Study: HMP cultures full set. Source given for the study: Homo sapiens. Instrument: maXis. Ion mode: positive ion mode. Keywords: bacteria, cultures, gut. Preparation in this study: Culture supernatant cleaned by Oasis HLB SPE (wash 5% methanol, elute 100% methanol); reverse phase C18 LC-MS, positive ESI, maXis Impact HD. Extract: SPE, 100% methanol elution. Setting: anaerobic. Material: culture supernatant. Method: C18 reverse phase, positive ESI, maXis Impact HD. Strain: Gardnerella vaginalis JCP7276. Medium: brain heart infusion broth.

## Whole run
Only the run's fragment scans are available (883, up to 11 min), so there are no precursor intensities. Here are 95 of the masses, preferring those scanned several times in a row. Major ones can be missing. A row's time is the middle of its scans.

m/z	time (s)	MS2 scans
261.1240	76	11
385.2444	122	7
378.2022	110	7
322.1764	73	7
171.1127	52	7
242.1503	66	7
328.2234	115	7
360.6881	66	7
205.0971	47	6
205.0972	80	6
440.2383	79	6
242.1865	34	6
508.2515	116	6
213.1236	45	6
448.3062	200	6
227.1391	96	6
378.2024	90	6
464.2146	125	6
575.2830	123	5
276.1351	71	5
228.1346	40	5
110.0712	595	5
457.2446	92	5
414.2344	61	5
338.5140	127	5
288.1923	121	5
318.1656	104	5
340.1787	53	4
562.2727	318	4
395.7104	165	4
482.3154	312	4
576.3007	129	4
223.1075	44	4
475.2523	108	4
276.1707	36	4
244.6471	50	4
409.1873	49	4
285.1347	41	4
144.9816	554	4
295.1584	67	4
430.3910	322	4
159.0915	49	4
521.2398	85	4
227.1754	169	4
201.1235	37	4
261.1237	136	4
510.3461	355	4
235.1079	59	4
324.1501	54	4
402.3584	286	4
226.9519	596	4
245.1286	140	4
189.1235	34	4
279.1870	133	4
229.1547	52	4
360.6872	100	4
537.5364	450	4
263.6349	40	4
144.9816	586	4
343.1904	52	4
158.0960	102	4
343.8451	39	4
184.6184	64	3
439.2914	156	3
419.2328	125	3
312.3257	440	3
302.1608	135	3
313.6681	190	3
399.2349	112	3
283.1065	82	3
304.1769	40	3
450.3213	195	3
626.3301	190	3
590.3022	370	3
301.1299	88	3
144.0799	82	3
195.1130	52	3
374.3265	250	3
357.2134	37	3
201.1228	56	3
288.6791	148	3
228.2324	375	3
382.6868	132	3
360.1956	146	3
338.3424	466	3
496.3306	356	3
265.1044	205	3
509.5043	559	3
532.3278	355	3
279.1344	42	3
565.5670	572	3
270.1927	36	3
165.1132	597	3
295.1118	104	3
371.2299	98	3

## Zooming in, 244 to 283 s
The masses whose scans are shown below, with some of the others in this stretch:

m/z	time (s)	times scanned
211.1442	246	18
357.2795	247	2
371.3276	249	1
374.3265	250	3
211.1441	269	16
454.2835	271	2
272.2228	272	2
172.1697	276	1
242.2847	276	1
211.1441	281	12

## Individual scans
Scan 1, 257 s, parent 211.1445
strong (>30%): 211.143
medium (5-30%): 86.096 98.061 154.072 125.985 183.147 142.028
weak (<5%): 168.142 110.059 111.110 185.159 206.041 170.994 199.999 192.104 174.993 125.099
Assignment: Likely formula C11H18N2O2 ([M+H]+, ion C11H19N2O2+).

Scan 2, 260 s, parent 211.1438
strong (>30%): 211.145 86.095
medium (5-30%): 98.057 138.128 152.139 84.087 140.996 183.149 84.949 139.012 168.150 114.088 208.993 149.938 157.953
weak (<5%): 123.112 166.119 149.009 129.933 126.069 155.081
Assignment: Likely formula C11H18N2O2 ([M+H]+, ion C11H19N2O2+).

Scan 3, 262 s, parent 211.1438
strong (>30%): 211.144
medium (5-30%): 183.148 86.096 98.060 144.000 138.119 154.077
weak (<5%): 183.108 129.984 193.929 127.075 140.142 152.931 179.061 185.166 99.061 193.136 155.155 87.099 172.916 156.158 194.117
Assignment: Likely formula C11H18N2O2 ([M+H]+, ion C11H19N2O2+).

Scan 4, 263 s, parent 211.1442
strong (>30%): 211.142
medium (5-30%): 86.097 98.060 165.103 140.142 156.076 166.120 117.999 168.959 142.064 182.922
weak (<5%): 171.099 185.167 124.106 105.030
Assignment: Likely formula C11H18N2O2 ([M+H]+, ion C11H19N2O2+).

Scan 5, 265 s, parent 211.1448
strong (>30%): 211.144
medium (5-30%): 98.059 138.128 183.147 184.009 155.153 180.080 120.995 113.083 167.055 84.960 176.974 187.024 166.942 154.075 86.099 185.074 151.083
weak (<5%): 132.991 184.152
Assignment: Tentatively Cyclo(proline-leucine), CC(C)CC1NC(=O)C2CCCN2C1=O or a related isomer (C11H18N2O2, [M+H]+).

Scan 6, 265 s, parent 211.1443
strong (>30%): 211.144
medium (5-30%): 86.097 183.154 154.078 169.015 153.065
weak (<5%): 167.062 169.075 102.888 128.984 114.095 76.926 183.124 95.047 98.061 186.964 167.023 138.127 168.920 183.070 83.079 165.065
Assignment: Tentatively Cyclo(proline-leucine), CC(C)CC1NC(=O)C2CCCN2C1=O or a related isomer (C11H18N2O2, [M+H]+).

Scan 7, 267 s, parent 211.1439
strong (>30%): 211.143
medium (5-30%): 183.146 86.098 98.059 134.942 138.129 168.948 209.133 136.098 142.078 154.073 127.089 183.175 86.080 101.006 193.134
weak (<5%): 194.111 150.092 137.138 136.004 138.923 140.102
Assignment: Ion formula C11H19N2O2+; adduct and structure open.

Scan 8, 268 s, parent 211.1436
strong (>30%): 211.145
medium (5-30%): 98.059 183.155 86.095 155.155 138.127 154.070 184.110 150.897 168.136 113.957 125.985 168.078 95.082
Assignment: Likely formula C11H18N2O2 ([M+H]+, ion C11H19N2O2+).

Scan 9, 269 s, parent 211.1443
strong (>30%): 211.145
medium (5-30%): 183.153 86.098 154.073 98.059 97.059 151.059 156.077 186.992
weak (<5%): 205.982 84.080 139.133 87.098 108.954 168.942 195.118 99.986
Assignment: Ion formula C11H19N2O2+; adduct and structure open.

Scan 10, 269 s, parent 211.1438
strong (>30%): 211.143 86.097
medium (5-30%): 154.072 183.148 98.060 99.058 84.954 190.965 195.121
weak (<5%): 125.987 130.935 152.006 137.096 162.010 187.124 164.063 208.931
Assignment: Likely formula C11H18N2O2 ([M+H]+, ion C11H19N2O2+). (p = 0.88).
Fragment ions: m/z 211.143 C11H19N2O2+ (precursor); m/z 183.148 C10H19N2O+; m/z 154.072 C7H10N2O2+•; m/z 137.096 C9H13O+; m/z 98.060 C5H8NO+; m/z 86.097 C5H12N+
Chance of each structure for C11H18N2O2 [M+H]+: 22% Cyclo(proline-leucine), CC(C)CC1NC(=O)C2CCCN2C1=O; 78% something else

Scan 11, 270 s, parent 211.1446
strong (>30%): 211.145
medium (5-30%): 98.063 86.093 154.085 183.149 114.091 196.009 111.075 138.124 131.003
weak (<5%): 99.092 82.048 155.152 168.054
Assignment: Ion formula C11H19N2O2+; adduct and structure open.

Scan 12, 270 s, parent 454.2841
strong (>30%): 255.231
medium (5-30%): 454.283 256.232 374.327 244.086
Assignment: Formula candidates: C21H46NO5P2+, score 0.09. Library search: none.

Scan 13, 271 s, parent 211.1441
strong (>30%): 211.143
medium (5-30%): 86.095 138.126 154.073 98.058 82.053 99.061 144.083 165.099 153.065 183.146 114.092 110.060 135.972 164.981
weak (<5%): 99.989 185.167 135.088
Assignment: Tentatively Cyclo(proline-leucine), CC(C)CC1NC(=O)C2CCCN2C1=O or a related isomer (C11H18N2O2, [M+H]+).

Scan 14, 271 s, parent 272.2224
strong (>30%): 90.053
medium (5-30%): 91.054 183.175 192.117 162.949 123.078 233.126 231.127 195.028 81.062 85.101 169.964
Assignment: Likely formula C15H29NO3 ([M+H]+, ion C15H30NO3+). This scan alone may not settle the call. (p = 0.81).
Fragment ions: m/z 91.054 C7H7+; m/z 90.053 C3H8NO2+; m/z 85.101 C6H13+
Chance of each structure for C15H29NO3 [M+H]+: 22% N-Dodecanoyl-N-methylglycine, CCCCCCCCCCCC(=O)N(C)CC(=O)O; 6% 2-(dodecanoylamino)propanoic acid, CCCCCCCCCCCC(=O)NC(C)C(=O)O; 72% something else

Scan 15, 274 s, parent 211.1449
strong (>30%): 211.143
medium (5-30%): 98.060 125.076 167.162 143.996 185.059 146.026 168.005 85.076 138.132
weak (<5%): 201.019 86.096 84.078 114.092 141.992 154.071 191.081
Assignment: Ion formula C11H19N2O2+; adduct and structure open. This scan alone may not settle the call.

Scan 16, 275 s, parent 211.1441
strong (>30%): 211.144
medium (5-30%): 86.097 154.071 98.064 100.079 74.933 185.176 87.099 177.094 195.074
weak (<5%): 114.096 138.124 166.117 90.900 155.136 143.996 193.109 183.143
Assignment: Tentatively Cyclo(proline-leucine), CC(C)CC1NC(=O)C2CCCN2C1=O or a related isomer (C11H18N2O2, [M+H]+).

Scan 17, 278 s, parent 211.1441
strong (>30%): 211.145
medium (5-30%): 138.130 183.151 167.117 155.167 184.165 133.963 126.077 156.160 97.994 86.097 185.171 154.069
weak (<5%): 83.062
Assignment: Ion formula C11H19N2O2+; adduct and structure open.

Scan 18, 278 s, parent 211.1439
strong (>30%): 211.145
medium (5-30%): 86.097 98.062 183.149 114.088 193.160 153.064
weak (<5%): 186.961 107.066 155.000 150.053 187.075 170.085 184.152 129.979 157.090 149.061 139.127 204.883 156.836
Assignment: Tentatively Cyclo(proline-leucine), CC(C)CC1NC(=O)C2CCCN2C1=O or a related isomer (C11H18N2O2, [M+H]+).

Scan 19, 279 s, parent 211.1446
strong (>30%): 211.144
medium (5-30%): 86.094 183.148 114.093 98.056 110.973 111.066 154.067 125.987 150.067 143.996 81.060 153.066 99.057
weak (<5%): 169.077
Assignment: Ion formula probably C11H19N2O2+.

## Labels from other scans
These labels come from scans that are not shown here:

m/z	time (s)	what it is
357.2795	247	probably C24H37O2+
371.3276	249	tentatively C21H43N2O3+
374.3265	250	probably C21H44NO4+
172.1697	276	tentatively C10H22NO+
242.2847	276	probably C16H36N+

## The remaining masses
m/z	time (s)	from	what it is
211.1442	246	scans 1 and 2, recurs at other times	probably C11H18N2O2 [M+H]+ (perhaps background, or a peak's tail)
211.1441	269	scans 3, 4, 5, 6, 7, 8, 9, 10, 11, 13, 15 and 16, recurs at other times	tentatively Cyclo(proline-leucine) or an isomer, C11H18N2O2 [M+H]+ (perhaps background, or a peak's tail)
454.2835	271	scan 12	unassigned
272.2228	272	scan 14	probably C15H29NO3 [M+H]+
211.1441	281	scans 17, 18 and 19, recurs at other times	tentatively Cyclo(proline-leucine) or an isomer, C11H18N2O2 [M+H]+ (perhaps background, or a peak's tail)